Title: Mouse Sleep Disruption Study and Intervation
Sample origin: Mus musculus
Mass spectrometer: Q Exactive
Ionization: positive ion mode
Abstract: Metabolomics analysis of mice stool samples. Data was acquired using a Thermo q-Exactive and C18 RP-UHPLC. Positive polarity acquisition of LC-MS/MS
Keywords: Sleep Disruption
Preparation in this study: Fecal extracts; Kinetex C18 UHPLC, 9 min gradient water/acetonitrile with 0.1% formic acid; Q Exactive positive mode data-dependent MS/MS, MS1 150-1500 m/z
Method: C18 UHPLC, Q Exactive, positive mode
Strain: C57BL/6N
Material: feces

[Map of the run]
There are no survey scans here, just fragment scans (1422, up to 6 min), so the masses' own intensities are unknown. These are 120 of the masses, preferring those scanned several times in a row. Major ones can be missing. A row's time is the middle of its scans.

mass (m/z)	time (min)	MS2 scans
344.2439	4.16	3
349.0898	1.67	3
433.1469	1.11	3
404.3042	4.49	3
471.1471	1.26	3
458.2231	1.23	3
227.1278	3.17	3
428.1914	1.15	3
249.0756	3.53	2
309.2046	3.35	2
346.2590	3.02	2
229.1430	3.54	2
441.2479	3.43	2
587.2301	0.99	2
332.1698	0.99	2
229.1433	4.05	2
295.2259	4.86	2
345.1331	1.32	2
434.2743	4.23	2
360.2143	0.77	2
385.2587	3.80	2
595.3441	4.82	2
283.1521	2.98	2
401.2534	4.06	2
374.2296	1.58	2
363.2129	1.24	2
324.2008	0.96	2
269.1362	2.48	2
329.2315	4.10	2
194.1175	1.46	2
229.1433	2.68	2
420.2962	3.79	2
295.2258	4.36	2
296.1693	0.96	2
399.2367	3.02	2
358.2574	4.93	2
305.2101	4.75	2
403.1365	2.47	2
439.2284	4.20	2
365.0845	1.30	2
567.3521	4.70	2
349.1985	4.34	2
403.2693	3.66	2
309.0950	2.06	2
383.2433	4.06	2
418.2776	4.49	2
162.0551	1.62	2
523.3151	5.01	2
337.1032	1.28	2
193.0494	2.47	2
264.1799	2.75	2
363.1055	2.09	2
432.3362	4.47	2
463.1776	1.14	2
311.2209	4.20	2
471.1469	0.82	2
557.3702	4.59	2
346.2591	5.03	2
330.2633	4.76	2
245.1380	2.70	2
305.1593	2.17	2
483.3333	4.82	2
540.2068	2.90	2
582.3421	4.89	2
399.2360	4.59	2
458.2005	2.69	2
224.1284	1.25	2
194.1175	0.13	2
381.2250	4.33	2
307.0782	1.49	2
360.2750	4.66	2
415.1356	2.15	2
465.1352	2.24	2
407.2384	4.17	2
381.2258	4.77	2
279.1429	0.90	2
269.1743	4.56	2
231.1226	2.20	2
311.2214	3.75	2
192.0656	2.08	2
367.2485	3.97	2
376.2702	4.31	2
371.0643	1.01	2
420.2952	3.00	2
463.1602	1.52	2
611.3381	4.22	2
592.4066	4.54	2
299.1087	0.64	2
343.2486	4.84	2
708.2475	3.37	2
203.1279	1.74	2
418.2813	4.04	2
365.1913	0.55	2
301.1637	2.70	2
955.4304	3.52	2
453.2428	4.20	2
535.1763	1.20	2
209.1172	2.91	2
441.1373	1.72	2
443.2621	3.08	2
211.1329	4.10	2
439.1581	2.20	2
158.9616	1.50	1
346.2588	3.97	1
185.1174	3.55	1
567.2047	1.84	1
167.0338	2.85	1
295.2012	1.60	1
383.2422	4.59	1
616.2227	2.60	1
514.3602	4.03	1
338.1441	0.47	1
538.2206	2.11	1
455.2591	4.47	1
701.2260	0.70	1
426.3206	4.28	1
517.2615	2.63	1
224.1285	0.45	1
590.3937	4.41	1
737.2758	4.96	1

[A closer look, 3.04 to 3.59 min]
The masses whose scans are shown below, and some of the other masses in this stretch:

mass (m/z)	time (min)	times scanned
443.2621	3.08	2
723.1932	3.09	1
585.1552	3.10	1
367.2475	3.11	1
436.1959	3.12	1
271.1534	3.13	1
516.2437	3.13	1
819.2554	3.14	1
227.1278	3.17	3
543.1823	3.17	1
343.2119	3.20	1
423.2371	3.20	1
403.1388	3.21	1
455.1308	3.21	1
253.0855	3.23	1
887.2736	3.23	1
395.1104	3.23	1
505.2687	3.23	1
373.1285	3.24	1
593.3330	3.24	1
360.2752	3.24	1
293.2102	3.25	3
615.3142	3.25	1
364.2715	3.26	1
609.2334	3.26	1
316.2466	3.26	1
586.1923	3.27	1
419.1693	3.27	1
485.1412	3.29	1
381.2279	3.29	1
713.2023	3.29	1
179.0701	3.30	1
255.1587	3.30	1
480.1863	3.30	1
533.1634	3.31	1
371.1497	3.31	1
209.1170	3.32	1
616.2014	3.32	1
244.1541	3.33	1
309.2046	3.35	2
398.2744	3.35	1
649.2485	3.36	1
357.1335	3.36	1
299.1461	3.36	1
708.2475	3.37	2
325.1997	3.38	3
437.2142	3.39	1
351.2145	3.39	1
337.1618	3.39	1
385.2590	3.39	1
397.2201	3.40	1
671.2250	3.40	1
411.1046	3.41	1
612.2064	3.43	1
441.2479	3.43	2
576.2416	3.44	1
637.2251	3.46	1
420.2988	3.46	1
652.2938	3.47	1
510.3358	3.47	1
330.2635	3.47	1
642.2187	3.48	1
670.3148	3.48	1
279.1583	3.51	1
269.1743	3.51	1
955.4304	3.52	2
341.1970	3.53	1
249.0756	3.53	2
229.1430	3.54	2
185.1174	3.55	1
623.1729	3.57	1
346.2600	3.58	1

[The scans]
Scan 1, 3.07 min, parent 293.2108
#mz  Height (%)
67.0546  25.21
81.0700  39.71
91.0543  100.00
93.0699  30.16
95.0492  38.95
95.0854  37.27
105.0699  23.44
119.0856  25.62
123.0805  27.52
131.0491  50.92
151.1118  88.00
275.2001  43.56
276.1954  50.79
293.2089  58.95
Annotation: Composition C18H29O3+; not identified further.
Fragment ions: m/z 293.2089 precursor; m/z 275.2001 C18H27O2+; m/z 151.1118 C10H15O+; m/z 131.0491 C9H7O+; m/z 123.0805 C8H11O+; m/z 119.0856 C9H11+; m/z 105.0699 C8H9+; m/z 95.0854 C7H11+; m/z 95.0492 C6H7O+; m/z 93.0699 C7H9+; m/z 91.0543 C7H7+; m/z 81.0700 C6H9+; m/z 67.0546 C5H7+

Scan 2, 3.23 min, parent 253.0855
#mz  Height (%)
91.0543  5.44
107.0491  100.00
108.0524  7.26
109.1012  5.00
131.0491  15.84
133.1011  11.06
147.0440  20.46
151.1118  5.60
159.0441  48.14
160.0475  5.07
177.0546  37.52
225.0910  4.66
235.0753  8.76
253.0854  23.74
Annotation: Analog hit: 3-[4-methoxy-3-(phenoxymethyl)phenyl]prop-2-enoic acid | COc1ccc(C=CC(=O)O)cc1COc1ccccc1 | [M+H-H2O]+ | delta -14.0157 | -CH2. That gives C16H13O3+. The link is tentative.
Fragment ions: m/z 253.0854 precursor; m/z 235.0753 C16H11O2+; m/z 177.0546 C10H9O3+; m/z 159.0441 C10H7O2+; m/z 147.0440 C9H7O2+; m/z 131.0491 C9H7O+; m/z 107.0491 C7H7O+; m/z 91.0543 C7H7+

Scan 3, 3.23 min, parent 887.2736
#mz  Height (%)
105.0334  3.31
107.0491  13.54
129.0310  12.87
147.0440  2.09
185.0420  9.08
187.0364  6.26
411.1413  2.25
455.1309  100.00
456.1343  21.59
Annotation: C44H48NaO18+; most likely C22H24O9 as [2M+Na]+. No structure assigned. This ion alone may not settle the call.
Fragment ions: m/z 187.0364 C9H8NaO3+; m/z 185.0420 C6H10NaO5+; m/z 129.0310 C7H6NaO+; m/z 107.0491 C7H7O+

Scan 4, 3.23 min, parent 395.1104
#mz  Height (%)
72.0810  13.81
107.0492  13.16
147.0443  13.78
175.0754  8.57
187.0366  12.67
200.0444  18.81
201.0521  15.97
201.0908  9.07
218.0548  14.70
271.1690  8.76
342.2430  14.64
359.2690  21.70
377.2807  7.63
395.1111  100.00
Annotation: Small ions: 72.0810 C4H10N+.

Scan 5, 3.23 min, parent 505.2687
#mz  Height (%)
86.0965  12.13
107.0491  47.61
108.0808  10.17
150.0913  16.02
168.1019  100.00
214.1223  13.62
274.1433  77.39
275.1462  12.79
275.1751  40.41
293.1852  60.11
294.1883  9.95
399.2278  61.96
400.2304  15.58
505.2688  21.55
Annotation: C30H37N2O5+; most likely C30H36N2O5 as [M+H]+. No structure assigned.
Fragment ions: m/z 505.2688 precursor; m/z 399.2278 C23H31N2O4+; m/z 293.1852 C16H25N2O3+; m/z 275.1751 C16H23N2O2+; m/z 274.1433 C16H20NO3+; m/z 214.1223 C14H16NO+; m/z 168.1019 C9H14NO2+; m/z 150.0913 C9H12NO+; m/z 108.0808 C7H10N+; m/z 107.0491 C7H7O+; m/z 86.0965 C5H12N+

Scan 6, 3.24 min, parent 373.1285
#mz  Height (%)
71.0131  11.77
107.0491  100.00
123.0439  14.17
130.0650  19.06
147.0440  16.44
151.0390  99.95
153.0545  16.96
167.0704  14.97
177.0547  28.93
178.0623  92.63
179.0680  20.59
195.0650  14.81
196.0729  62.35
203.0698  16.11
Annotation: Tentative composition C20H21O7+.
Fragment ions: m/z 203.0698 C12H11O3+; m/z 196.0729 C10H12O4+•; m/z 195.0650 C10H11O4+; m/z 178.0623 C10H10O3+•; m/z 177.0547 C10H9O3+; m/z 167.0704 C9H11O3+; m/z 153.0545 C8H9O3+; m/z 151.0390 C8H7O3+; m/z 147.0440 C9H7O2+; m/z 123.0439 C7H7O2+; m/z 107.0491 C7H7O+; m/z 71.0131 C3H3O2+

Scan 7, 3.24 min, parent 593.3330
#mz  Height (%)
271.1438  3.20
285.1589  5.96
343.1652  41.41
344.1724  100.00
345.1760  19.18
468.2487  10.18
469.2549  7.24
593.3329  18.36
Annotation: C33H45N4O6+; most likely C33H44N4O6 as [M+H]+. No structure assigned. Likely class: Tetrapyrroles and derivatives.
Candidates for C33H44N4O6 [M+H]+, with the chance of each: CCC1=C(C)C(Cc2[nH]c(C=C3N=C(CC4NC(=O)C(C)C4CC)C(C)=C3CCC(=O)O)c(CCC(=O)O)c2C)NC1=O (in silico) 0.16; none of these 0.84
Fragment ions: m/z 593.3329 precursor; m/z 468.2487 C26H34N3O5+; m/z 344.1724 C19H24N2O4+•; m/z 343.1652 C19H23N2O4+; m/z 285.1589 C17H21N2O2+

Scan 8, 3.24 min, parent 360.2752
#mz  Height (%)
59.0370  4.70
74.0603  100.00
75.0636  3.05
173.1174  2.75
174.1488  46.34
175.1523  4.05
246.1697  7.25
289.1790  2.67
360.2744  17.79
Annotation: Candidate ion formulas, none certain: C19H38NO5+ 0.85. The first would be C19H37NO5 as [M+H]+. If C19H38NO5+: assigned ions: 246.1697 C12H24NO4+, 174.1488 C9H20NO2+, 74.0603 C3H8NO+.

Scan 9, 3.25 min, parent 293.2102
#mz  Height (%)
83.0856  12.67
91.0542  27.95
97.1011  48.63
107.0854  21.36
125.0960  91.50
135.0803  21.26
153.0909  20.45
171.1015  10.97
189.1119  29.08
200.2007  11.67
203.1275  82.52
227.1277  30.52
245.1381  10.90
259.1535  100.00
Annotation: Composition C18H29O3+; not identified further.

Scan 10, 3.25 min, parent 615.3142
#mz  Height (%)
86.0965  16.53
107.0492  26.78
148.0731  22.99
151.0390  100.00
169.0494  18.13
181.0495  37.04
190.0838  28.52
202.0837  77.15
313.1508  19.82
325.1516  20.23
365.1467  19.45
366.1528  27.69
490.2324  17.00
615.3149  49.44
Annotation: Elutes with scan 7, and together they fit one molecule, C33H44N4O6, as [M+H]+ there and [M+Na]+ here. The ion is then C33H44N4NaO6+.
Fragment ions: m/z 615.3149 precursor; m/z 202.0837 C10H13NNaO2+; m/z 190.0838 C9H13NNaO2+; m/z 151.0390 C8H7O3+; m/z 148.0731 C7H11NNaO+; m/z 107.0492 C7H7O+; m/z 86.0965 C5H12N+

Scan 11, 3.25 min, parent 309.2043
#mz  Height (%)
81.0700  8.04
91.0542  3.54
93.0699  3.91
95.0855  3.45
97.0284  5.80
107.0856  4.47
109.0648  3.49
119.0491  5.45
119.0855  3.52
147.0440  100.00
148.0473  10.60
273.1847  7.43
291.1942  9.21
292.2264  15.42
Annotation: Composition C18H29O4+; not identified further.
Fragment ions: m/z 291.1942 C18H27O3+; m/z 273.1847 C18H25O2+; m/z 147.0440 C9H7O2+; m/z 119.0491 C8H7O+; m/z 107.0856 C8H11+; m/z 97.0284 C5H5O2+; m/z 81.0700 C6H9+

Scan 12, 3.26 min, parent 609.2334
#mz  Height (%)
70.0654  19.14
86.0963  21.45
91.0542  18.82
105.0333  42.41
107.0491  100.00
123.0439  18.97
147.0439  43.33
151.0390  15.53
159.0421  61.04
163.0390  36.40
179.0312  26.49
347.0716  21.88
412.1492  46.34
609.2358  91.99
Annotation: Small ions: 91.0542 C7H7+, 86.0963 C5H12N+, 70.0654 C4H8N+. Possible markers: 91.0542 (benzyl or tropylium), 86.0963 (leucine or isoleucine immonium), 70.0654 (proline immonium).

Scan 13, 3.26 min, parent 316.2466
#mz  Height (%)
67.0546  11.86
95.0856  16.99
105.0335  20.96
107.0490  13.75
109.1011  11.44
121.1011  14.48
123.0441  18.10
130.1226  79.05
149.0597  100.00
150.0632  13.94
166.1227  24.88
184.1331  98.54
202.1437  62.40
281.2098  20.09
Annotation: Candidate ion formulas, none certain: C17H34NO4+ 0.85. The first would be C17H33NO4 as [M+H]+. If C17H34NO4+: fragments: 281.2098 C17H29O3+, 202.1437 C10H20NO3+, 184.1331 C10H18NO2+, 166.1227 C10H16NO+, 149.0597 C9H9O2+, 130.1226 C7H16NO+, 123.0441 C7H7O2+, 121.1011 C9H13+, 109.1011 C8H13+, 107.0490 C7H7O+, 105.0335 C7H5O+, 95.0856 C7H11+, 67.0546 C5H7+. Losses from the precursor: H2O + NH3 to 281.2098.

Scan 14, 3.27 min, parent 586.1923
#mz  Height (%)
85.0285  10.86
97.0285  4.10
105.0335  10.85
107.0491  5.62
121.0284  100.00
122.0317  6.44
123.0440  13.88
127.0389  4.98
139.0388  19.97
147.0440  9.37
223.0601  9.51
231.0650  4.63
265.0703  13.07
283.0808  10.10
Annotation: C29H32NO12+; most likely C29H28O12 as [M+NH4]+. No structure assigned.
Fragment ions: m/z 283.0808 C13H15O7+; m/z 265.0703 C13H13O6+; m/z 231.0650 C13H11O4+; m/z 223.0601 C11H11O5+; m/z 147.0440 C9H7O2+; m/z 139.0388 C7H7O3+; m/z 127.0389 C6H7O3+; m/z 123.0440 C7H7O2+; m/z 121.0284 C7H5O2+; m/z 107.0491 C7H7O+; m/z 105.0335 C7H5O+; m/z 97.0285 C5H5O2+; m/z 85.0285 C4H5O2+

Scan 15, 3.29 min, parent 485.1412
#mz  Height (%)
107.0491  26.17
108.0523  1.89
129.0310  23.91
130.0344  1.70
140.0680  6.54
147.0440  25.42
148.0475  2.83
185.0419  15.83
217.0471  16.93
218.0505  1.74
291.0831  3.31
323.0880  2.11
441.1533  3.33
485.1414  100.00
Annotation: C23H26NaO10+; most likely C23H26O10 as [M+Na]+. No structure assigned.
Candidates for C23H26O10 [M+Na]+, with the chance of each: Populoside c, COc1cc(C=CC(=O)OCc2ccccc2OC2OC(CO)C(O)C(O)C2O)ccc1O 0.10; none of these 0.90
Fragment ions: m/z 485.1414 precursor; m/z 441.1533 C22H26NaO8+; m/z 323.0880 C17H16NaO5+; m/z 291.0831 C13H16NaO6+; m/z 217.0471 C10H10NaO4+; m/z 185.0419 C6H10NaO5+; m/z 147.0440 C9H7O2+; m/z 129.0310 C7H6NaO+; m/z 107.0491 C7H7O+

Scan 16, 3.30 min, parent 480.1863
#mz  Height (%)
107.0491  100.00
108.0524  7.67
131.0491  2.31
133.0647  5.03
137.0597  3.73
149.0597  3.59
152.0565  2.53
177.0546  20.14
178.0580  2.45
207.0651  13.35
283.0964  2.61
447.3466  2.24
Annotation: Appears at about the same time as scan 15, and together they fit one molecule, C23H26O10, as [M+Na]+ there and [M+NH4]+ here. Tentatively Populoside c, COc1cc(C=CC(=O)OCc2ccccc2OC2OC(CO)C(O)C(O)C2O)ccc1O or a related isomer (C23H26O10, [M+NH4]+).
Candidates for C23H26O10 [M+NH4]+, with the chance of each: Populoside c, COc1cc(C=CC(=O)OCc2ccccc2OC2OC(CO)C(O)C(O)C2O)ccc1O 0.18; none of these 0.82
Fragment ions: m/z 207.0651 C11H11O4+; m/z 177.0546 C10H9O3+; m/z 133.0647 C9H9O+; m/z 107.0491 C7H7O+

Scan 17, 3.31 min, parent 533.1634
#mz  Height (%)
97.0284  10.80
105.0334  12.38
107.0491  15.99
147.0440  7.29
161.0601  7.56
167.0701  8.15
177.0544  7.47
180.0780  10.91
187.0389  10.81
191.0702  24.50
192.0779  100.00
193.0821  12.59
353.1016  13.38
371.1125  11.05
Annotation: Candidate ion formulas, none certain: C26H29O12+ 0.58. The first would be C26H28O12 as [M+H]+. If C26H29O12+: fragments: 371.1125 C20H19O7+, 353.1016 C20H17O6+, 191.0702 C11H11O3+, 187.0389 C11H7O3+, 177.0544 C10H9O3+, 167.0701 C9H11O3+, 161.0601 C10H9O2+, 147.0440 C9H7O2+, 107.0491 C7H7O+, 105.0334 C7H5O+, 97.0284 C5H5O2+. Losses from the precursor: C6H10O5 to 371.1125, C6H12O6 to 353.1016.

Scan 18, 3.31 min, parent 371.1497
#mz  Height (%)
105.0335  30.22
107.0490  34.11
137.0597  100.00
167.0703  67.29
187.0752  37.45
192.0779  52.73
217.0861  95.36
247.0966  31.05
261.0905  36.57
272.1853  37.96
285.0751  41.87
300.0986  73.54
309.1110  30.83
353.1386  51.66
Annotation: The ion is best explained as C21H23O6+.
Fragment ions: m/z 353.1386 C21H21O5+; m/z 309.1110 C19H17O4+; m/z 300.0986 C17H16O5+•; m/z 285.0751 C16H13O5+; m/z 261.0905 C18H13O2+; m/z 247.0966 C14H15O4+; m/z 217.0861 C13H13O3+; m/z 192.0779 C11H12O3+•; m/z 187.0752 C12H11O2+; m/z 167.0703 C9H11O3+; m/z 137.0597 C8H9O2+; m/z 107.0490 C7H7O+; m/z 105.0335 C7H5O+

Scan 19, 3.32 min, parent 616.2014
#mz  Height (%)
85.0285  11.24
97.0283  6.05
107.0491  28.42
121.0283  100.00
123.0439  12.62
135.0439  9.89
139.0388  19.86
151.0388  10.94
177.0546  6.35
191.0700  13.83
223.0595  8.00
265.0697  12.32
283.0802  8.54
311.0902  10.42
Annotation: Tentative composition C30H34NO13+.
Candidates for C30H30O13 [M+NH4]+, with the chance of each: CC12OC3OC4(O)C5CC1(OC1OC(COC(=O)c6ccc(O)cc6)C(O)C(O)C1O)C5(COC(=O)c1ccccc1)C342 0.18; CC12OC3OC4(O)C5CC1(OC1OC(COC(=O)c6ccccc6)C(O)C(O)C1O)C5(COC(=O)c1ccc(O)cc1)C342 0.09; none of these 0.73
Fragment ions: m/z 311.0902 C18H15O5+; m/z 283.0802 C13H15O7+; m/z 265.0697 C13H13O6+; m/z 223.0595 C11H11O5+; m/z 191.0700 C11H11O3+; m/z 177.0546 C10H9O3+; m/z 151.0388 C8H7O3+; m/z 139.0388 C7H7O3+; m/z 135.0439 C8H7O2+; m/z 123.0439 C7H7O2+; m/z 121.0283 C7H5O2+; m/z 107.0491 C7H7O+; m/z 97.0283 C5H5O2+; m/z 85.0285 C4H5O2+

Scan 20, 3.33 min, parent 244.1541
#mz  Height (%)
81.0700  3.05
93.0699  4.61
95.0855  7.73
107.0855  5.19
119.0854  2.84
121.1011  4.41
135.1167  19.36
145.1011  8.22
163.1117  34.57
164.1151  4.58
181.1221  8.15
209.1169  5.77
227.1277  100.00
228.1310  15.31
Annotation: Composition C12H22NO4+; not identified further.
Fragment ions: m/z 227.1277 C12H19O4+; m/z 209.1169 C12H17O3+; m/z 181.1221 C11H17O2+; m/z 163.1117 C11H15O+; m/z 145.1011 C11H13+; m/z 135.1167 C10H15+; m/z 121.1011 C9H13+; m/z 107.0855 C8H11+; m/z 95.0855 C7H11+; m/z 93.0699 C7H9+

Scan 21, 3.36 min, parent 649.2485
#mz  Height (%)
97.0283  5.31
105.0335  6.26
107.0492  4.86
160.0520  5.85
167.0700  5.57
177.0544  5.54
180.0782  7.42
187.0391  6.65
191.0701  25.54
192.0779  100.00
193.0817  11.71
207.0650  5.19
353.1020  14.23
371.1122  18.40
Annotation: Tentative composition C32H41O14+.
Fragment ions: m/z 371.1122 C20H19O7+; m/z 353.1020 C20H17O6+; m/z 207.0650 C11H11O4+; m/z 192.0779 C11H12O3+•; m/z 191.0701 C11H11O3+; m/z 187.0391 C11H7O3+; m/z 177.0544 C10H9O3+; m/z 167.0700 C9H11O3+; m/z 107.0492 C7H7O+; m/z 105.0335 C7H5O+; m/z 97.0283 C5H5O2+

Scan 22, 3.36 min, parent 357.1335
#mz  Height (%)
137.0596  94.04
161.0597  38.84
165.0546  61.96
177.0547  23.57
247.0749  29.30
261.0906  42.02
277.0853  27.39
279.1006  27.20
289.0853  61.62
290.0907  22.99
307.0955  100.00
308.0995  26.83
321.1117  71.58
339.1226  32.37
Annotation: Composition C20H21O6+; not identified further.
Fragment ions: m/z 339.1226 C20H19O5+; m/z 321.1117 C20H17O4+; m/z 307.0955 C19H15O4+; m/z 289.0853 C19H13O3+; m/z 279.1006 C18H15O3+; m/z 277.0853 C18H13O3+; m/z 261.0906 C18H13O2+; m/z 247.0749 C17H11O2+; m/z 177.0547 C10H9O3+; m/z 165.0546 C9H9O3+; m/z 161.0597 C10H9O2+; m/z 137.0596 C8H9O2+

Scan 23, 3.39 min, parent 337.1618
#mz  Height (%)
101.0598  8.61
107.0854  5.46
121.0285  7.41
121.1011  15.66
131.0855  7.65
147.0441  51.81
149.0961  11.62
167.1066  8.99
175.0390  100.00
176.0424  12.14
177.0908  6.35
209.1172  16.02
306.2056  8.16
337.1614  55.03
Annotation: Tentative composition C13H25N2O8+. This spectrum alone may not be enough to confirm it.
Candidates for C13H21NO8 [M+NH4]+, with the chance of each: CC(=O)N1CCCC1C(=O)OC1OC(CO)C(O)C(O)C1O (in silico) 0.11; none of these 0.89
Fragment ions: m/z 337.1614 precursor; m/z 209.1172 C12H17O3+; m/z 177.0908 C11H13O2+; m/z 175.0390 C10H7O3+; m/z 167.1066 C10H15O2+; m/z 149.0961 C10H13O+; m/z 147.0441 C9H7O2+; m/z 131.0855 C10H11+; m/z 121.1011 C9H13+; m/z 121.0285 C7H5O2+; m/z 107.0854 C8H11+; m/z 101.0598 C5H9O2+

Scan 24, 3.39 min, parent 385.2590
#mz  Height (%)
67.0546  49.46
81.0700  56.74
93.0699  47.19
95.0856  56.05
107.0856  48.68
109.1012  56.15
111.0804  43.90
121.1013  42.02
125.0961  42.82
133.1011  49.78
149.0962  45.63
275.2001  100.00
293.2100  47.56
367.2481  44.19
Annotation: Tentatively the lipid MG 18:3;O2 (C21H36O6, [M+H]+).
Fragment ions: m/z 367.2481 C21H35O5+; m/z 293.2100 C18H29O3+; m/z 275.2001 C18H27O2+; m/z 149.0962 C10H13O+; m/z 133.1011 C10H13+; m/z 125.0961 C8H13O+; m/z 121.1013 C9H13+; m/z 111.0804 C7H11O+; m/z 109.1012 C8H13+; m/z 107.0856 C8H11+; m/z 95.0856 C7H11+; m/z 93.0699 C7H9+; m/z 81.0700 C6H9+; m/z 67.0546 C5H7+

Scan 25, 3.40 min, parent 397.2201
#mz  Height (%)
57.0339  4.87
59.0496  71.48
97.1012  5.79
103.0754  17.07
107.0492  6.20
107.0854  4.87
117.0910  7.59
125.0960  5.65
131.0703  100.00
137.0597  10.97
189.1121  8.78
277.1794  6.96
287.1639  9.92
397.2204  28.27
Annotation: Candidate ion formulas, none certain: C21H33O7+ 0.57; C19H34NaO7+ 0.11. If C21H33O7+: fragment formulas: 287.1639 C18H23O3+, 277.1794 C17H25O3+, 189.1121 C9H17O4+, 137.0597 C8H9O2+, 131.0703 C6H11O3+, 125.0960 C8H13O+, 117.0910 C6H13O2+, 107.0854 C8H11+, 107.0492 C7H7O+, 103.0754 C5H11O2+, 97.1012 C7H13+, 59.0496 C3H7O+, 57.0339 C3H5O+.

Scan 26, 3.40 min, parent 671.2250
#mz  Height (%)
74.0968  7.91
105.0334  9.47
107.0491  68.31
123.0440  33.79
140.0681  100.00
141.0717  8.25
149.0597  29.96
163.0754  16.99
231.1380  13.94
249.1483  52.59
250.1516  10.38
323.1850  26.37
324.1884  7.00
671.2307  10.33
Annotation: Small ions: 74.0968 C4H12N+.

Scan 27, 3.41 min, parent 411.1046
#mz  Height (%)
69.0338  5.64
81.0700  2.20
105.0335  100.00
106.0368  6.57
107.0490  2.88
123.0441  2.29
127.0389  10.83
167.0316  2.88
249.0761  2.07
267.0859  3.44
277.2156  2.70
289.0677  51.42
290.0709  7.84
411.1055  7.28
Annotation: C20H20NaO8+; most likely C20H20O8 as [M+Na]+. No structure assigned.
Fragment ions: m/z 411.1055 precursor; m/z 289.0677 C13H14NaO6+; m/z 127.0389 C6H7O3+; m/z 105.0335 C7H5O+; m/z 69.0338 C4H5O+

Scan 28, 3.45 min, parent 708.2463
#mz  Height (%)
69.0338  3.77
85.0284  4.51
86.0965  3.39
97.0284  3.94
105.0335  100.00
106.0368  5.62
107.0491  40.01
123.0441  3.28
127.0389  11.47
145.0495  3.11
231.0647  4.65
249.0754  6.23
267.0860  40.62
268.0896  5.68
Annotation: C33H42NO16+; most likely C33H38O16 as [M+NH4]+. No structure assigned. Likely class: Organooxygen compounds.
Fragment ions: m/z 267.0860 C13H15O6+; m/z 249.0754 C13H13O5+; m/z 231.0647 C13H11O4+; m/z 127.0389 C6H7O3+; m/z 107.0491 C7H7O+; m/z 105.0335 C7H5O+; m/z 85.0284 C4H5O2+

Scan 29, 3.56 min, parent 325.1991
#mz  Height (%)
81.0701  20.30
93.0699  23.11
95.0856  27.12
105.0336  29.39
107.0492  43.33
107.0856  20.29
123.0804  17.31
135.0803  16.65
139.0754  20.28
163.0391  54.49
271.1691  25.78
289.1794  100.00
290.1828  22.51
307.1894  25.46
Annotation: Tentative composition C18H29O5+.
Fragment ions: m/z 307.1894 C18H27O4+; m/z 289.1794 C18H25O3+; m/z 271.1691 C18H23O2+; m/z 163.0391 C9H7O3+; m/z 139.0754 C8H11O2+; m/z 135.0803 C9H11O+; m/z 123.0804 C8H11O+; m/z 107.0856 C8H11+; m/z 107.0492 C7H7O+; m/z 105.0336 C7H5O+; m/z 95.0856 C7H11+; m/z 93.0699 C7H9+; m/z 81.0701 C6H9+

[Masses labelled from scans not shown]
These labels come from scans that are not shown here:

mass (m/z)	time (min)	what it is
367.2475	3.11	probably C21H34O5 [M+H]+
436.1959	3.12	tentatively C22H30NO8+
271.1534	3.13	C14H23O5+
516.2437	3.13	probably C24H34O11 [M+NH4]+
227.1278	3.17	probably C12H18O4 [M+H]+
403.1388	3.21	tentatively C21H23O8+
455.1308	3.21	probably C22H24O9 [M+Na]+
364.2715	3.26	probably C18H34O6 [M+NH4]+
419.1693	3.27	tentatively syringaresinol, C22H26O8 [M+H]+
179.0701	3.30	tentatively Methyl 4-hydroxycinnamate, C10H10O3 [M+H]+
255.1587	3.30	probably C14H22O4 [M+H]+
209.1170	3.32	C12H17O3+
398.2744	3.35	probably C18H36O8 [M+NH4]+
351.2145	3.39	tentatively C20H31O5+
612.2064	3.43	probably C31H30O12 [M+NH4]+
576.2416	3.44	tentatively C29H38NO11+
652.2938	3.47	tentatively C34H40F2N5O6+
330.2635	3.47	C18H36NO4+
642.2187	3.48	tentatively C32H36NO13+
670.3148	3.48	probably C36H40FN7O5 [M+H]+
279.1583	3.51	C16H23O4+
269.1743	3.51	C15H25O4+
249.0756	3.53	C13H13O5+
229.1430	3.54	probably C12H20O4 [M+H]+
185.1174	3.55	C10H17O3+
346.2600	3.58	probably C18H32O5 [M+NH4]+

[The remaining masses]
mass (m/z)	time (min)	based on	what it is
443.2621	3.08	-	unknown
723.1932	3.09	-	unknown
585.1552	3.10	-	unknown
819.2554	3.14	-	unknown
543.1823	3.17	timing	probably [M+2Na-H]+ of the molecule that gives 516.2437 (C24H34O11)
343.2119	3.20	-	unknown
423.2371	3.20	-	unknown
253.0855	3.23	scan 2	C16H13O3+
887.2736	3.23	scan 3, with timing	probably [2M+Na]+ of the molecule that gives 455.1308 (C22H24O9)
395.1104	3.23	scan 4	unknown
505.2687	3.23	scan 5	probably C30H36N2O5 [M+H]+
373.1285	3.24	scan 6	tentatively C20H21O7+
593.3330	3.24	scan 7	probably C33H44N4O6 [M+H]+
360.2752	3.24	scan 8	unknown
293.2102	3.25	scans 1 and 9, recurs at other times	C18H29O3+ (perhaps background, or a peak's tail)
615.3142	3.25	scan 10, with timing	probably [M+Na]+ of the molecule that gives 593.3330 (C33H44N4O6)
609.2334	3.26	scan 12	unknown
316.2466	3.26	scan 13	unknown
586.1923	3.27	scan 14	probably C29H28O12 [M+NH4]+
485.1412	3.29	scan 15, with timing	probably [M+Na]+ of the molecule that gives 480.1863 (tentatively Populoside c or an isomer)
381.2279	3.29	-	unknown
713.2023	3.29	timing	probably [M+Na]+ of the molecule that gives 708.2475 (C33H38O16)
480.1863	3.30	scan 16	tentatively Populoside c or an isomer, C23H26O10 [M+NH4]+
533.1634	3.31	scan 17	unknown
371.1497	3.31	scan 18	C21H23O6+
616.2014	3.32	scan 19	tentatively C30H34NO13+
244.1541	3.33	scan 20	C12H22NO4+
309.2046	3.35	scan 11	C18H29O4+
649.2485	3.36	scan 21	tentatively C32H41O14+
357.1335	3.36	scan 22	C20H21O6+
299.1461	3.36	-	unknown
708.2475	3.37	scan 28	probably C33H38O16 [M+NH4]+
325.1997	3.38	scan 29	tentatively C18H29O5+
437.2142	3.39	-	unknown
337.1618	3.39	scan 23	tentatively C13H25N2O8+
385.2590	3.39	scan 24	tentatively MG 18:3;O2, C21H36O6 [M+H]+
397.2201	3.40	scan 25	unknown
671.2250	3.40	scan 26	unknown
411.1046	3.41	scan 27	probably C20H20O8 [M+Na]+
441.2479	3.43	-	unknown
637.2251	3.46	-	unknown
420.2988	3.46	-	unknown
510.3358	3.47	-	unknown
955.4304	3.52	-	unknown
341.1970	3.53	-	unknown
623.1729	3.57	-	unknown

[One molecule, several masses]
- At 3.13 min, 2 masses probably come from one molecule, C24H34O11: 516.2437 [M+NH4]+ and 543.1823 [M+2Na-H]+.
- At 3.21 min, 2 masses probably come from one molecule, C22H24O9: 455.1308 [M+Na]+ and 887.2736 [2M+Na]+.
- At 3.24 min, 2 masses probably come from one molecule, C33H44N4O6: 593.3330 [M+H]+ and 615.3142 [M+Na]+.
- At 3.30 min, 2 masses probably come from one molecule, tentatively Populoside c or an isomer (C23H26O10): 480.1863 [M+NH4]+ and 485.1412 [M+Na]+.
- At 3.37 min, 2 masses probably come from one molecule, C33H38O16: 708.2475 [M+NH4]+ and 713.2023 [M+Na]+.